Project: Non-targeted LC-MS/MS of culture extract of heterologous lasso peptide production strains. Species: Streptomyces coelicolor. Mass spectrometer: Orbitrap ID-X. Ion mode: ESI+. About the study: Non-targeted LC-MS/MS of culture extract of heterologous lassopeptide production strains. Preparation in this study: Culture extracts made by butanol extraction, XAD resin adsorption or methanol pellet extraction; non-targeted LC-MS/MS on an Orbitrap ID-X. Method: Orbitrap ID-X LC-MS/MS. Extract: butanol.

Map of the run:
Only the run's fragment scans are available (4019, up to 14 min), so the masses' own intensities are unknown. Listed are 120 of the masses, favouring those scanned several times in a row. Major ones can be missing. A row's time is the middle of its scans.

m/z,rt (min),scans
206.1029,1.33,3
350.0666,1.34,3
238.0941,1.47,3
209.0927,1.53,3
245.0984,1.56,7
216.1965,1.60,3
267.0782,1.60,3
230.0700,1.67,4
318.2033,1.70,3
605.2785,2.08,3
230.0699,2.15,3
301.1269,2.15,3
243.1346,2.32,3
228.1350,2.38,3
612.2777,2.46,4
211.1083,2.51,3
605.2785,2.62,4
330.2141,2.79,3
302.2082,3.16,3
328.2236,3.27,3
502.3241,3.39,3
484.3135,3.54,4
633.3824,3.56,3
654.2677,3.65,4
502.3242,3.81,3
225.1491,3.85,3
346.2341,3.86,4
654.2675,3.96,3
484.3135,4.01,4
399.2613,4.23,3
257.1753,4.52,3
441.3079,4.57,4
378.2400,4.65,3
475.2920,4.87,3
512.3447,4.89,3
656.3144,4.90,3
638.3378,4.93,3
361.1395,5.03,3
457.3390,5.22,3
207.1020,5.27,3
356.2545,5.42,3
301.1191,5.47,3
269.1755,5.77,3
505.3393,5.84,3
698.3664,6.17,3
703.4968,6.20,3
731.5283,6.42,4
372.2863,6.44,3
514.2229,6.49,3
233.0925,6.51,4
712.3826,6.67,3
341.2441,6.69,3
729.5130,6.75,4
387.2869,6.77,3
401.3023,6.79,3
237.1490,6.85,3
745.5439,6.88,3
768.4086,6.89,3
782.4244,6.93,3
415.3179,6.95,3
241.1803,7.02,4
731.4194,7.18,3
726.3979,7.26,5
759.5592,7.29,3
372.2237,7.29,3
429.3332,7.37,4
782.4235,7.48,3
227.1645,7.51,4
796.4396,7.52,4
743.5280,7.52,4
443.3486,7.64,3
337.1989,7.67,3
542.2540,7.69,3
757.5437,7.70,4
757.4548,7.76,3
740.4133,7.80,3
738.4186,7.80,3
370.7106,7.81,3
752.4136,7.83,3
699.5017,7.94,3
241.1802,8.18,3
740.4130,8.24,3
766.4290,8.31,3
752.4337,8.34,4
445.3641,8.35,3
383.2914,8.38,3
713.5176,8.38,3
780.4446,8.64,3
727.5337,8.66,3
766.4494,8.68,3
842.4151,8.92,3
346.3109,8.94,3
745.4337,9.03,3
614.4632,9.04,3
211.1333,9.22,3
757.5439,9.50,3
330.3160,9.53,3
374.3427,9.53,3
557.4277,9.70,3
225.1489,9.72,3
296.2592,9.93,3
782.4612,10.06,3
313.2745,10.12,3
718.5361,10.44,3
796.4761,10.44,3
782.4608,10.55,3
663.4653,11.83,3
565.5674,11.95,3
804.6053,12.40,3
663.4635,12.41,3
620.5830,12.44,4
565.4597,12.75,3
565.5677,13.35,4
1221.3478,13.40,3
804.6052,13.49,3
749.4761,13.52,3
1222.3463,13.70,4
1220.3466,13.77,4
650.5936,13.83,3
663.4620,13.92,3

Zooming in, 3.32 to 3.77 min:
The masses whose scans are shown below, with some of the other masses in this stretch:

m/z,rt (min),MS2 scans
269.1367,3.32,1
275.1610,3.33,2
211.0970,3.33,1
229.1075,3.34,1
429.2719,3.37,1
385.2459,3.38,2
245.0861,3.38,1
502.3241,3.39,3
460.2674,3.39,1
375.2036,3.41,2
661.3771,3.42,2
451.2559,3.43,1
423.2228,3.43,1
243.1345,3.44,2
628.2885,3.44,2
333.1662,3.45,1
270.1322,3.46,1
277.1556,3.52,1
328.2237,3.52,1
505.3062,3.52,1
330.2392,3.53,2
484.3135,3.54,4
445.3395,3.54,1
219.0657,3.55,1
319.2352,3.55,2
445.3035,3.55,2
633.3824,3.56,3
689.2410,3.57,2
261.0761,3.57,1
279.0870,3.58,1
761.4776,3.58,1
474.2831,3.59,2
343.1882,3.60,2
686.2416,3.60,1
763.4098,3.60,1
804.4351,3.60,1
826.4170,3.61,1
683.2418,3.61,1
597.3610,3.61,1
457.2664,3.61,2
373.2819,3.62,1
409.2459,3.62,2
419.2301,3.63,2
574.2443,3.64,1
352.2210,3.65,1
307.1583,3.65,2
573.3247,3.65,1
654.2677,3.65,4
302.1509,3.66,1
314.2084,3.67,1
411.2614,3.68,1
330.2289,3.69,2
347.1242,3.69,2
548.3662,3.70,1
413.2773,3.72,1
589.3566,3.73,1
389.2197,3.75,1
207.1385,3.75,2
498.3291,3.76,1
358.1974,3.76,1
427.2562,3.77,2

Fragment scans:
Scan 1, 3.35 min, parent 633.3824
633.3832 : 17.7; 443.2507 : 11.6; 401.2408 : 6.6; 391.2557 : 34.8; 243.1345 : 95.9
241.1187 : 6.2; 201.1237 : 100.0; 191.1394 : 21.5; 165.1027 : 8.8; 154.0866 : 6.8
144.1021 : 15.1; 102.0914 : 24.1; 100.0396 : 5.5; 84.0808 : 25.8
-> Likely formula C28H52N6O10 ([M+H]+, ion C28H53N6O10+). Estimated probability 0.94.
Candidates for C28H52N6O10 [M+H]+, with the chance of each:
  CC(=O)N(O)CCCCCNC(=O)CCC(=O)N(O)CCCCCNC(=O)CCC(=O)N(O)CCCCCNC(=O)C(C)O (in silico) 0.20
  something else 0.80
Annotated peaks:
  84.0808 C5H10N+
  100.0396 C4H6NO2+
  102.0914 C5H12NO+
  144.1021 C7H14NO2+
  154.0866 C8H12NO2+
  165.1027 C9H13N2O+
  191.1394 C8H19N2O3+
  201.1237 C9H17N2O3+
  241.1187 C11H17N2O4+
  391.2557 C17H35N4O6+
  401.2408 C18H33N4O6+
  443.2507 C20H35N4O7+
  633.3832 C28H53N6O10+ precursor

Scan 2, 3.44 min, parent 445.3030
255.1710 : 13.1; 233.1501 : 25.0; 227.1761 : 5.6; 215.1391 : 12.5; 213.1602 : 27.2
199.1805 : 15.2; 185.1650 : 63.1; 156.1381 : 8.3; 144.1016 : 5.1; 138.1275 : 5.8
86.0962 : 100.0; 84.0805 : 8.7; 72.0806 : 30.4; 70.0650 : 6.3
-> Likely formula C21H40N4O6 ([M+H]+, ion C21H41N4O6+). Estimated probability 0.96.
Annotated peaks:
  70.0650 C4H8N+
  72.0806 C4H10N+
  84.0805 C5H10N+
  86.0962 C5H12N+
  138.1275 C9H16N+
  144.1016 C7H14NO2+
  156.1381 C9H18NO+
  185.1650 C10H21N2O+
  199.1805 C11H23N2O+
  213.1602 C11H21N2O2+
  215.1391 C10H19N2O3+
  227.1761 C12H23N2O2+
  233.1501 C10H21N2O4+
  255.1710 C13H23N2O3+

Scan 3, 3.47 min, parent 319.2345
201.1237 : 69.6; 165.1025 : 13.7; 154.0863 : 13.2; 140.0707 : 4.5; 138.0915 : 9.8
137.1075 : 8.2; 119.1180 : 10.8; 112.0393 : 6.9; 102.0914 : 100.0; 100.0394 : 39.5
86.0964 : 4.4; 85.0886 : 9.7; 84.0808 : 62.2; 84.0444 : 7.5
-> Likely formula C14H30N4O4 ([M+H]+, ion C14H31N4O4+). Estimated probability 0.93.
Candidates for C14H30N4O4 [M+H]+, with the chance of each:
  NCCCCCN(O)C(=O)CCC(=O)NCCCCCNO (in silico) 0.17
  NCCCCCN(O)C(=O)CCC(=O)N(O)CCCCCN (in silico) 0.04
  something else 0.79
Annotated peaks:
  84.0444 C4H6NO+
  84.0808 C5H10N+
  86.0964 C5H12N+
  100.0394 C4H6NO2+
  102.0914 C5H12NO+
  112.0393 C5H6NO2+
  119.1180 C5H15N2O+
  137.1075 C8H13N2+
  138.0915 C8H12NO+
  140.0707 C7H10NO2+
  154.0863 C8H12NO2+
  165.1025 C9H13N2O+
  201.1237 C9H17N2O3+

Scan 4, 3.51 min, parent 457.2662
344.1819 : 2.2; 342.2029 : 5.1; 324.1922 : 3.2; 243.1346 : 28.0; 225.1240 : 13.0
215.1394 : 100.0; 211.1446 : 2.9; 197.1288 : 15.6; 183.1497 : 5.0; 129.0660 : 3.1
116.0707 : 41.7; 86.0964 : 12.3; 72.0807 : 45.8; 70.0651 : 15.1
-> Likely formula C21H36N4O7 ([M+H]+, ion C21H37N4O7+). Estimated probability 0.90. Likely class: Carboxylic acids and derivatives.
Candidates for C21H36N4O7 [M+H]+, with the chance of each:
  CCC(C)C(NC(=O)C(N)CCC(=O)O)C(=O)NC(C(=O)N1CCCC1C(=O)O)C(C)C (in silico) 0.08
  CC(C)CC(NC(=O)C(N)CCC(=O)O)C(=O)NC(C(=O)N1CCCC1C(=O)O)C(C)C (in silico) 0.06
  something else 0.86
Annotated peaks:
  70.0651 C4H8N+
  72.0807 C4H10N+
  86.0964 C5H12N+
  116.0707 C5H10NO2+
  183.1497 C10H19N2O+
  197.1288 C10H17N2O2+
  215.1394 C10H19N2O3+
  225.1240 C11H17N2O3+
  243.1346 C11H19N2O4+
  342.2029 C16H28N3O5+

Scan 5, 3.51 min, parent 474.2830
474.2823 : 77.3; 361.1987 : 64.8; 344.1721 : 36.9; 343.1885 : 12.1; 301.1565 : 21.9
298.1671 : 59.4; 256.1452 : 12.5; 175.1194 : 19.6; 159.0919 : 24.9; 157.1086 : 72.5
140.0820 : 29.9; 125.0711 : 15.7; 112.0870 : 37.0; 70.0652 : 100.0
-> Tentatively CCC(C)C(NC(=O)C(Cc1c[nH]c2ccccc12)NC(=O)C(N)CCCN=C(N)N)C(=O)O or a related isomer (C23H35N7O4, [M+H]+). Estimated probability 0.52.
Annotated peaks:
  70.0652 C4H8N+
  112.0870 C5H10N3+
  125.0711 C6H9N2O+
  140.0820 C6H10N3O+
  157.1086 C6H13N4O+
  159.0919 C10H11N2+
  175.1194 C6H15N4O2+
  256.1452 C15H18N3O+
  298.1671 C16H20N5O+
  301.1565 C20H19N3+•
  343.1885 C17H23N6O2+
  344.1721 C17H22N5O3+
  361.1987 C17H25N6O3+
  474.2823 C23H36N7O4+ precursor

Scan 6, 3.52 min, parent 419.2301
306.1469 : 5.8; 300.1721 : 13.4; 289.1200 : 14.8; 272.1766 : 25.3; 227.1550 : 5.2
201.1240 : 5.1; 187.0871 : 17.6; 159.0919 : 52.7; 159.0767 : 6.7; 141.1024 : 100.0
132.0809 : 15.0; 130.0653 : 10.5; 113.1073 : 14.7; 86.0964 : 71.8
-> Likely formula C21H30N4O5 ([M+H]+, ion C21H31N4O5+). Estimated probability 0.98.
Candidates for C21H30N4O5 [M+H]+, with the chance of each:
  CCC(C)C(N)C(=O)NC(Cc1c[nH]c2ccccc12)C(=O)NC(C(=O)O)C(C)O 0.06
  CC(C)CC(N)C(=O)NC(Cc1c[nH]c2ccccc12)C(=O)NC(C(=O)O)C(C)O 0.05
  something else 0.89
Annotated peaks:
  86.0964 C5H12N+
  113.1073 C6H13N2+
  130.0653 C9H8N+
  132.0809 C9H10N+
  141.1024 C7H13N2O+
  159.0767 C6H11N2O3+
  159.0919 C10H11N2+
  187.0871 C11H11N2O+
  201.1240 C9H17N2O3+
  227.1550 C15H19N2+
  272.1766 C16H22N3O+
  289.1200 C18H15N3O+•
  300.1721 C19H24O3+•

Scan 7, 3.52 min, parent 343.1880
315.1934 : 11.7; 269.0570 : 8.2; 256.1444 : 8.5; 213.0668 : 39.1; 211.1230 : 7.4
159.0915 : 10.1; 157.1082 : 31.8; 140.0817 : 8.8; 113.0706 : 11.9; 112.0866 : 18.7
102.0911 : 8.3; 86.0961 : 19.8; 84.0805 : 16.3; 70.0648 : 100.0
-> Tentative composition C17H23N6O2+. Estimated probability 0.52.
Annotated peaks:
  70.0648 C4H8N+
  84.0805 C5H10N+
  86.0961 C5H12N+
  102.0911 C5H12NO+
  112.0866 C5H10N3+
  113.0706 C5H9N2O+
  140.0817 C6H10N3O+
  157.1082 C6H13N4O+
  159.0915 C10H11N2+
  211.1230 C14H15N2+
  213.0668 C12H9N2O2+
  256.1444 C15H18N3O+ loss of C2H5N3O
  315.1934 C16H23N6O+ loss of CO

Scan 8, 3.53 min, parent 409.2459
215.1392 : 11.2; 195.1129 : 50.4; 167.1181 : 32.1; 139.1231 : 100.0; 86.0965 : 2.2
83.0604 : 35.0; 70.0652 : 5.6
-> Likely formula C20H32N4O5 ([M+H]+, ion C20H33N4O5+). Estimated probability 0.93.
Annotated peaks:
  70.0652 C4H8N+
  83.0604 C4H7N2+
  139.1231 C8H15N2+
  167.1181 C9H15N2O+
  195.1129 C10H15N2O2+
  215.1392 C10H19N2O3+

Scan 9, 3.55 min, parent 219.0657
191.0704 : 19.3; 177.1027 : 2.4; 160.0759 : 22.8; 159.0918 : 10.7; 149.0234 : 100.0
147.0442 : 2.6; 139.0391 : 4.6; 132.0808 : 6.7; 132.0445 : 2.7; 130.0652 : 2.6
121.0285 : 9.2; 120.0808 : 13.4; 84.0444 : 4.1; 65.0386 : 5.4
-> Neutral losses: CO to 191.0704. Fragments with one fitting formula: 65.0386 C5H5+. Ranked ion formulas (unconfirmed): C12H11O4+, score 0.34.

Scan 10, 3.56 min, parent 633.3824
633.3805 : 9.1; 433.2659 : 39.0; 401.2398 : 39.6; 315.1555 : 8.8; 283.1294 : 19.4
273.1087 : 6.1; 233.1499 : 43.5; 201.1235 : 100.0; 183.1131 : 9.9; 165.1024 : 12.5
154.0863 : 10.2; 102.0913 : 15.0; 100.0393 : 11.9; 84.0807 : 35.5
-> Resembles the [M+H]+ spectrum of Desferrioxamine X3 (O=C1CCC(=O)N(O)CCCCCCNC(=O)CCC(=O)N(O)CCCCCNC(=O)CCC(=O)N(O)CCCCCN1, m/z 615.3712); the precursor differs by +H2O. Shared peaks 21, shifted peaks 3. Ion formula C28H53N6O10+. Most simply water added: a hydrated form, or a less dehydrated ion of the same compound, position undetermined. The formula is firmer than the structure.
Annotated peaks:
  84.0807 C5H10N+
  100.0393 C4H6NO2+
  102.0913 C5H12NO+
  154.0863 C8H12NO2+
  165.1024 C9H13N2O+
  183.1131 C9H15N2O2+
  201.1235 C9H17N2O3+
  233.1499 C10H21N2O4+
  433.2659 C19H37N4O7+
  633.3805 C28H53N6O10+ precursor

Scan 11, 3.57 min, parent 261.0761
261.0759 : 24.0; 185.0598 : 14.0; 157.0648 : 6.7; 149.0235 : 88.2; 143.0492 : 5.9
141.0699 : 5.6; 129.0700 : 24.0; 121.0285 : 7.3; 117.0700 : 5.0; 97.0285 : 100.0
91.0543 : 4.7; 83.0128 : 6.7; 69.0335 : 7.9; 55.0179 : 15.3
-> The ion is C14H13O5+. Estimated probability 0.98.
Annotated peaks:
  55.0179 C3H3O+
  69.0335 C4H5O+
  83.0128 C4H3O2+
  91.0543 C7H7+
  97.0285 C5H5O2+
  117.0700 C9H9+
  121.0285 C7H5O2+
  129.0700 C10H9+
  141.0699 C11H9+
  143.0492 C10H7O+
  149.0235 C8H5O3+
  157.0648 C11H9O+
  185.0598 C12H9O2+ loss of C2H4O3
  261.0759 C14H13O5+ precursor

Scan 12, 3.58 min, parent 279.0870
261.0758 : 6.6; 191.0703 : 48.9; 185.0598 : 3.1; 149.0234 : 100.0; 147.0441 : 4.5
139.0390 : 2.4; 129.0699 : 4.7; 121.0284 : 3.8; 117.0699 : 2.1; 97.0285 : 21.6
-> Tentative composition C14H15O6+. Estimated probability 0.84.
Annotated peaks:
  97.0285 C5H5O2+
  129.0699 C10H9+
  147.0441 C9H7O2+
  149.0234 C8H5O3+
  191.0703 C11H11O3+ loss of C3H4O3
  261.0758 C14H13O5+ loss of H2O

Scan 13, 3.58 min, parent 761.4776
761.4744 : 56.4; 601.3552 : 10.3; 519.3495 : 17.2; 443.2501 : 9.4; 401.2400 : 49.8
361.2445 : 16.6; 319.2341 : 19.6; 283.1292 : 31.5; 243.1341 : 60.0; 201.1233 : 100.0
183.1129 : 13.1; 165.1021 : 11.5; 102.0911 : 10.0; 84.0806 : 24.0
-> [M+H]+ of C34H64N8O11; best candidate, uncertain: CC(=O)N(O)CCCCCNC(=O)CCC(=O)N(O)CCCCCNC(=O)CCC(=O)N(O)CCCCCNC(=O)CCC(=O)N(O)CCCCCN. Estimated probability 0.70.
Candidates for C34H64N8O11 [M+H]+, with the chance of each:
  CC(=O)N(O)CCCCCNC(=O)CCC(=O)N(O)CCCCCNC(=O)CCC(=O)N(O)CCCCCNC(=O)CCC(=O)N(O)CCCCCN 0.70
  NCCCCCN(O)C(=O)CCC(=O)NCCCCCN(O)C(=O)CCC(=O)NCCCCCN(O)C(=O)CCC(=O)NCCCCCNC(=O)CO 0.05
  something else 0.25
Annotated peaks:
  84.0806 C5H10N+
  102.0911 C5H12NO+
  165.1021 C9H13N2O+
  183.1129 C9H15N2O2+
  201.1233 C9H17N2O3+
  243.1341 C11H19N2O4+
  361.2445 C16H33N4O5+
  519.3495 C23H47N6O7+
  601.3552 C27H49N6O9+
  761.4744 C34H65N8O11+ precursor

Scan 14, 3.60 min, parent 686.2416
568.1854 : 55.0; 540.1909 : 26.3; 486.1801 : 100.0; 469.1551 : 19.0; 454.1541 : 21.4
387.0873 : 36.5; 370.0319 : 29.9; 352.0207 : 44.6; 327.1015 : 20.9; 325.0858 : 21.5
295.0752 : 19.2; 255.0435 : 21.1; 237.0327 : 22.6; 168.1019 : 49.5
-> Ranked ion formulas (unconfirmed): C29H40N3O16+, score 0.08.

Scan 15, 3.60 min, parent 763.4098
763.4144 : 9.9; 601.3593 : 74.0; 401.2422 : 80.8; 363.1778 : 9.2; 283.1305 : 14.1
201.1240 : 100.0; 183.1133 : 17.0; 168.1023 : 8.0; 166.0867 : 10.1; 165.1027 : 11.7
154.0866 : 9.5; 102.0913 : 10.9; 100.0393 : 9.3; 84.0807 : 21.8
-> Likely formula C33H58N6O14 ([M+H]+, ion C33H59N6O14+). Estimated probability 0.86.
Candidates for C33H58N6O14 [M+H]+, with the chance of each:
  O=C1CCC(=O)N(O)CCCCCNC(=O)CCC(=O)N(O)CCCCCNC(=O)CCC(=O)N(OC2OC(CO)C(O)C(O)C2O)CCCCCN1 (in silico) 0.16
  something else 0.84
Annotated peaks:
  84.0807 C5H10N+
  100.0393 C4H6NO2+
  102.0913 C5H12NO+
  154.0866 C8H12NO2+
  165.1027 C9H13N2O+
  166.0867 C9H12NO2+
  168.1023 C9H14NO2+
  183.1133 C9H15N2O2+
  201.1240 C9H17N2O3+
  283.1305 C14H15N6O+
  763.4144 C33H59N6O14+ precursor

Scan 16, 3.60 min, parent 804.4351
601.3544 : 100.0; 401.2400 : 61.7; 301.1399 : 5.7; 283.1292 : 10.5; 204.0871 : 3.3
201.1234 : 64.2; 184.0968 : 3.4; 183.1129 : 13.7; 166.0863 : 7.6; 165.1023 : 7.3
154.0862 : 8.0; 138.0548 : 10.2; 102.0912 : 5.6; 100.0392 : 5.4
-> Likely formula C35H61N7O14 ([M+H]+, ion C35H62N7O14+). Estimated probability 0.82.
Candidates for C35H61N7O14 [M+H]+, with the chance of each:
  CC(=O)NC1C(ON2CCCCCNC(=O)CCC(=O)N(O)CCCCCNC(=O)CCC(=O)N(O)CCCCCNC(=O)CCC2=O)OC(CO)C(O)C1O (in silico) 0.12
  something else 0.88
Annotated peaks:
  100.0392 C4H6NO2+
  102.0912 C5H12NO+
  138.0548 C7H8NO2+
  154.0862 C8H12NO2+
  165.1023 C9H13N2O+
  166.0863 C9H12NO2+
  183.1129 C9H15N2O2+
  201.1234 C9H17N2O3+

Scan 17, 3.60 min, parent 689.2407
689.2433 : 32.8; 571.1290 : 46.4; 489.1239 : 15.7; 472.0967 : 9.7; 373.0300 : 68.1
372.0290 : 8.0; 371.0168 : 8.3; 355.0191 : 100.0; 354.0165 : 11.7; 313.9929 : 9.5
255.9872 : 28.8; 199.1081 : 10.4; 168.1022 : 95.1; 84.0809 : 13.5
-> Fragments with one fitting formula: 168.1022 C9H14NO2+, 84.0809 C5H10N+. Ranked ion formulas (unconfirmed): C29H41N2O17+, score 0.39.

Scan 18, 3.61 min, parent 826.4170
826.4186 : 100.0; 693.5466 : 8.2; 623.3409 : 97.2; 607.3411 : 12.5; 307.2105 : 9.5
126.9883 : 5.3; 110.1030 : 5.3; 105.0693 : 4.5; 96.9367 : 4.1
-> Appears at about the same time as scan 16, and the two masses fit one molecule, C35H61N7O14, as [M+H]+ there and [M+Na]+ here. That would make the ion C35H61N7NaO14+.
Annotated peaks:
  105.0693 C8H9+
  826.4186 C35H61N7NaO14+ precursor

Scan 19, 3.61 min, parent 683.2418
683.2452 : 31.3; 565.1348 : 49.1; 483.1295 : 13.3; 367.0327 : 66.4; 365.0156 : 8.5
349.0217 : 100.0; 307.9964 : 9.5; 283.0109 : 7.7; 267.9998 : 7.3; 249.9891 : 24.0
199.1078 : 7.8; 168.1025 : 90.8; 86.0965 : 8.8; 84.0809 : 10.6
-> Fragments with one fitting formula: 168.1025 C9H14NO2+, 86.0965 C5H12N+, 84.0809 C5H10N+.

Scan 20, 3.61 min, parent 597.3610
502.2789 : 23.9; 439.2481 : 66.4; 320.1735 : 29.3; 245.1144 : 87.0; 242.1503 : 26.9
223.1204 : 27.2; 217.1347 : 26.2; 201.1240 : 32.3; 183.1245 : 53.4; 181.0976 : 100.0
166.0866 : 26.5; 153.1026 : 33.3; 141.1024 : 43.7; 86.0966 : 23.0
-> Likely formula C28H48N6O8 ([M+H]+, ion C28H49N6O8+). This scan alone may not settle the call. Estimated probability 0.90.
Annotated peaks:
  86.0966 C5H12N+
  141.1024 C7H13N2O+
  153.1026 C8H13N2O+
  166.0866 C9H12NO2+
  181.0976 C9H13N2O2+
  183.1245 C8H15N4O+
  201.1240 C9H17N2O3+
  223.1204 C12H17NO3+•
  242.1503 C11H20N3O3+
  245.1144 C11H13N6O+
  502.2789 C26H38N4O6+•

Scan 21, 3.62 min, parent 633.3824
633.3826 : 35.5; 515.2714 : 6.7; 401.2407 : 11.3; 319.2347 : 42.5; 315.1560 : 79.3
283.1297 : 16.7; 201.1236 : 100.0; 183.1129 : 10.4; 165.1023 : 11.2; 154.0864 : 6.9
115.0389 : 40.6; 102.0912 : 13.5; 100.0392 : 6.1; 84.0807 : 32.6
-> Likely formula C28H52N6O10 ([M+H]+, ion C28H53N6O10+). Estimated probability 0.97.
Annotated peaks:
  84.0807 C5H10N+
  100.0392 C4H6NO2+
  102.0912 C5H12NO+
  115.0389 C5H7O3+
  154.0864 C8H12NO2+
  165.1023 C9H13N2O+
  183.1129 C9H15N2O2+
  201.1236 C9H17N2O3+
  319.2347 C14H31N4O4+
  401.2407 C18H33N4O6+
  515.2714 C23H39N4O9+
  633.3826 C28H53N6O10+ precursor

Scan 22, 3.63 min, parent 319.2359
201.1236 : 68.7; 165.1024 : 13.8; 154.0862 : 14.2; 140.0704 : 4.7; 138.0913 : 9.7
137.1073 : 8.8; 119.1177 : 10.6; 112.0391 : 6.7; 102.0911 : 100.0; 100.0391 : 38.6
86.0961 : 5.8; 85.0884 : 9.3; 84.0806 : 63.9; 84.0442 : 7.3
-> The ion is C14H31N4O4+. May be an in-source fragment. Estimated probability 0.93.
Annotated peaks:
  84.0442 C4H6NO+
  84.0806 C5H10N+
  86.0961 C5H12N+
  100.0391 C4H6NO2+
  102.0911 C5H12NO+
  112.0391 C5H6NO2+
  119.1177 C5H15N2O+
  137.1073 C8H13N2+
  138.0913 C8H12NO+
  140.0704 C7H10NO2+
  154.0862 C8H12NO2+
  165.1024 C9H13N2O+
  201.1236 C9H17N2O3+

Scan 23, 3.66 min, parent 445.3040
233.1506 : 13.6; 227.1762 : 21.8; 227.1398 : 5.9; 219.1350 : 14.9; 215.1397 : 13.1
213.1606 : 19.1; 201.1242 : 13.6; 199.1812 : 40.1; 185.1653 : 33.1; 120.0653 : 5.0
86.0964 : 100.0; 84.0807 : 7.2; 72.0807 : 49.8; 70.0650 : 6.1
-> Likely formula C21H40N4O6 ([M+H]+, ion C21H41N4O6+). Estimated probability 0.97.
Annotated peaks:
  70.0650 C4H8N+
  72.0807 C4H10N+
  84.0807 C5H10N+
  86.0964 C5H12N+
  120.0653 C4H10NO3+
  185.1653 C10H21N2O+
  199.1812 C11H23N2O+
  201.1242 C9H17N2O3+
  213.1606 C11H21N2O2+
  215.1397 C10H19N2O3+
  219.1350 C9H19N2O4+
  227.1398 C11H19N2O3+
  227.1762 C12H23N2O2+
  233.1506 C10H21N2O4+

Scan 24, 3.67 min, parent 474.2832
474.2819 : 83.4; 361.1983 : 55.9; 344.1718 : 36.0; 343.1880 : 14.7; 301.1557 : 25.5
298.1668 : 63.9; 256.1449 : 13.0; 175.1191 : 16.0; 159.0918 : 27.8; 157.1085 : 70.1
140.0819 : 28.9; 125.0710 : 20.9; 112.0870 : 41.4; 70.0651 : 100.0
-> Tentatively CCC(C)C(NC(=O)C(Cc1c[nH]c2ccccc12)NC(=O)C(N)CCCN=C(N)N)C(=O)O or a related isomer (C23H35N7O4, [M+H]+). Estimated probability 0.52.
Annotated peaks:
  70.0651 C4H8N+
  112.0870 C5H10N3+
  125.0710 C6H9N2O+
  140.0819 C6H10N3O+
  157.1085 C6H13N4O+
  159.0918 C10H11N2+
  175.1191 C6H15N4O2+
  256.1449 C15H18N3O+
  298.1668 C16H20N5O+
  301.1557 C17H21N2O3+
  343.1880 C17H23N6O2+
  344.1718 C17H22N5O3+
  361.1983 C17H25N6O3+
  474.2819 C23H36N7O4+ precursor

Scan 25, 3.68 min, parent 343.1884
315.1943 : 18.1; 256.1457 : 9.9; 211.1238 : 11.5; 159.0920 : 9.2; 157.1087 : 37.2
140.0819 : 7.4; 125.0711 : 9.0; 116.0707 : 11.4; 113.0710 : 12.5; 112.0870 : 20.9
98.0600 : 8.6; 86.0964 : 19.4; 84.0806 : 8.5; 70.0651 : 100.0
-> Tentative composition C17H23N6O2+. Estimated probability 0.52.
Annotated peaks:
  70.0651 C4H8N+
  84.0806 C5H10N+
  86.0964 C5H12N+
  98.0600 C5H8NO+
  112.0870 C5H10N3+
  113.0710 C5H9N2O+
  116.0707 C5H10NO2+
  125.0711 C6H9N2O+
  140.0819 C6H10N3O+
  157.1087 C6H13N4O+
  159.0920 C10H11N2+
  211.1238 C14H15N2+
  315.1943 C16H23N6O+ loss of CO

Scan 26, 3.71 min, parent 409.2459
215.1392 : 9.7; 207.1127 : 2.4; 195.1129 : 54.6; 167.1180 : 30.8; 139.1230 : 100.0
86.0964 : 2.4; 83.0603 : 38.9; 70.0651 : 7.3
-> Likely formula C20H32N4O5 ([M+H]+, ion C20H33N4O5+). Estimated probability 0.93.
Annotated peaks:
  70.0651 C4H8N+
  83.0603 C4H7N2+
  139.1230 C8H15N2+
  167.1180 C9H15N2O+
  195.1129 C10H15N2O2+
  215.1392 C10H19N2O3+

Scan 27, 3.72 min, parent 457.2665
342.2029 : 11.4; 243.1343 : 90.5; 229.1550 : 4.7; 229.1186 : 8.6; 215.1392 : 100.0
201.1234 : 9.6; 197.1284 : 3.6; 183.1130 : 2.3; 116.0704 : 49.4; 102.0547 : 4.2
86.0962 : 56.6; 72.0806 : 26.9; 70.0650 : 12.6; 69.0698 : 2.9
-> Likely formula C21H36N4O7 ([M+H]+, ion C21H37N4O7+). Estimated probability 0.89.
Candidates for C21H36N4O7 [M+H]+, with the chance of each:
  CCC(C)C(NC(=O)C(N)CCC(=O)O)C(=O)NC(C(=O)N1CCCC1C(=O)O)C(C)C (in silico) 0.08
  CC(C)CC(NC(=O)C(N)CCC(=O)O)C(=O)NC(C(=O)N1CCCC1C(=O)O)C(C)C (in silico) 0.06
  something else 0.86
Annotated peaks:
  70.0650 C4H8N+
  72.0806 C4H10N+
  86.0962 C5H12N+
  102.0547 C4H8NO2+
  116.0704 C5H10NO2+
  201.1234 C9H17N2O3+
  215.1392 C10H19N2O3+
  229.1186 C10H17N2O4+
  229.1550 C11H21N2O3+
  243.1343 C11H19N2O4+
  342.2029 C16H28N3O5+

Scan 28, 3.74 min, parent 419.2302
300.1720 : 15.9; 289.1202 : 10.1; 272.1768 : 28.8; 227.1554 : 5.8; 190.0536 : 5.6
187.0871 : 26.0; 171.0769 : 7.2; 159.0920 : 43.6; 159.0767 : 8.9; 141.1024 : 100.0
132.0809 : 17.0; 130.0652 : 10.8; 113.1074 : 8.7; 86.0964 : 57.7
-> Likely formula C21H30N4O5 ([M+H]+, ion C21H31N4O5+). Estimated probability 0.98.
Candidates for C21H30N4O5 [M+H]+, with the chance of each:
  CCC(C)C(N)C(=O)NC(Cc1c[nH]c2ccccc12)C(=O)NC(C(=O)O)C(C)O 0.06
  CC(C)CC(N)C(=O)NC(Cc1c[nH]c2ccccc12)C(=O)NC(C(=O)O)C(C)O 0.05
  something else 0.89
Annotated peaks:
  86.0964 C5H12N+
  113.1074 C6H13N2+
  130.0652 C9H8N+
  132.0809 C9H10N+
  141.1024 C7H13N2O+
  159.0767 C6H11N2O3+
  159.0920 C10H11N2+
  171.0769 C7H11N2O3+
  187.0871 C11H11N2O+
  272.1768 C16H22N3O+
  289.1202 C18H15N3O+•

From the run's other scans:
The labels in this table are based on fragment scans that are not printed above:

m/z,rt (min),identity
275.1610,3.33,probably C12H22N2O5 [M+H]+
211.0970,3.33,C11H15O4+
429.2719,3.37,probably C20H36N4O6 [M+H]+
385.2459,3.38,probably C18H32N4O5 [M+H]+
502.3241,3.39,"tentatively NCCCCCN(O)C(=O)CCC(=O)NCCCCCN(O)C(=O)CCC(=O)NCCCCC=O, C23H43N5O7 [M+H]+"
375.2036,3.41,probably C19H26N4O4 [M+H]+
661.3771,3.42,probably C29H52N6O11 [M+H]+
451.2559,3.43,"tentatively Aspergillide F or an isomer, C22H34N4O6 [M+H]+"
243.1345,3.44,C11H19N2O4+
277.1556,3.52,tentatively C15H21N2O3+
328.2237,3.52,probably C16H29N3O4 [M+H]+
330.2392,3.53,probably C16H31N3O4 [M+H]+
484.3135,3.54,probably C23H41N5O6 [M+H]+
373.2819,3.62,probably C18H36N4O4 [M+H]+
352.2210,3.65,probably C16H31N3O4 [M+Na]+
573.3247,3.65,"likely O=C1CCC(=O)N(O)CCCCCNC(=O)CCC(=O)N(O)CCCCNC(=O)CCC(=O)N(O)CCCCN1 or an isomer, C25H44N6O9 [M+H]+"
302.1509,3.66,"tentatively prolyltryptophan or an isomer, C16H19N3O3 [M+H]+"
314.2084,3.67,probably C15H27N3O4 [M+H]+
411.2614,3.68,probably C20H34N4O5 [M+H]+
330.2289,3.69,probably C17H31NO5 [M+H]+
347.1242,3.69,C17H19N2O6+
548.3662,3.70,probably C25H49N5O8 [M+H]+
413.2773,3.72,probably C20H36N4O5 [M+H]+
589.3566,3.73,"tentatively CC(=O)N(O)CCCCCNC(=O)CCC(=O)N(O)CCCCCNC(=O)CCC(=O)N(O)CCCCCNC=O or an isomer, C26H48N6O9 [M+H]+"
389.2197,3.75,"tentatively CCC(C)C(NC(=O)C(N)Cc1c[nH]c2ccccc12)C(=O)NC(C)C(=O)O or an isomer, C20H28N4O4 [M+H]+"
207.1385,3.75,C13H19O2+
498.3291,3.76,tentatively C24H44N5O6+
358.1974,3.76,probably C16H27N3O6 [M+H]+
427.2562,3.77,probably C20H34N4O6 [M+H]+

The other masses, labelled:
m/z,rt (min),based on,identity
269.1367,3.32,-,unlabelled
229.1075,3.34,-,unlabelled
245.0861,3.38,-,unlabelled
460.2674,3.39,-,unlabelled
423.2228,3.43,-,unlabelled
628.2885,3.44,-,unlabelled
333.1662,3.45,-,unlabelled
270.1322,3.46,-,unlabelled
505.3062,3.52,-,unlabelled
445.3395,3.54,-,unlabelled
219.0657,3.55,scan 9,unlabelled
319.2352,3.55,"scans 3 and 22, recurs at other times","probably C14H30N4O4 [M+H]+ (perhaps background, or a peak's tail)"
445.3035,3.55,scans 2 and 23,probably C21H40N4O6 [M+H]+
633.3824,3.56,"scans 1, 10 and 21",probably C28H52N6O10 [M+H]+
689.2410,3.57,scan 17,unlabelled
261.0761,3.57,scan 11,C14H13O5+
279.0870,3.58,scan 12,tentatively C14H15O6+
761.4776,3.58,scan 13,"tentatively CC(=O)N(O)CCCCCNC(=O)CCC(=O)N(O)CCCCCNC(=O)CCC(=O)N(O)CCCCCNC(=O)CCC(=O)N(O)CCCCCN, C34H64N8O11 [M+H]+"
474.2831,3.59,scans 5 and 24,"tentatively CCC(C)C(NC(=O)C(Cc1c[nH]c2ccccc12)NC(=O)C(N)CCCN=C(N)N)C(=O)O or an isomer, C23H35N7O4 [M+H]+"
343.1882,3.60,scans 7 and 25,tentatively C17H23N6O2+
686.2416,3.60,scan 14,unlabelled
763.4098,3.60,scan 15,probably C33H58N6O14 [M+H]+
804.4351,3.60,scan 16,probably C35H61N7O14 [M+H]+
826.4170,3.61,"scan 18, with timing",probably [M+Na]+ of the molecule that gives 804.4351 (C35H61N7O14)
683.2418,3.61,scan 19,unlabelled
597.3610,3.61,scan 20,probably C28H48N6O8 [M+H]+
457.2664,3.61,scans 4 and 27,probably C21H36N4O7 [M+H]+
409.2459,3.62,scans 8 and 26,probably C20H32N4O5 [M+H]+
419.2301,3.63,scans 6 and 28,probably C21H30N4O5 [M+H]+
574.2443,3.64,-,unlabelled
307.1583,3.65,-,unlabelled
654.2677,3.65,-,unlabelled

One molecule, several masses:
- At 3.60 min, 2 masses probably come from one molecule, C35H61N7O14: 804.4351 [M+H]+ and 826.4170 [M+Na]+.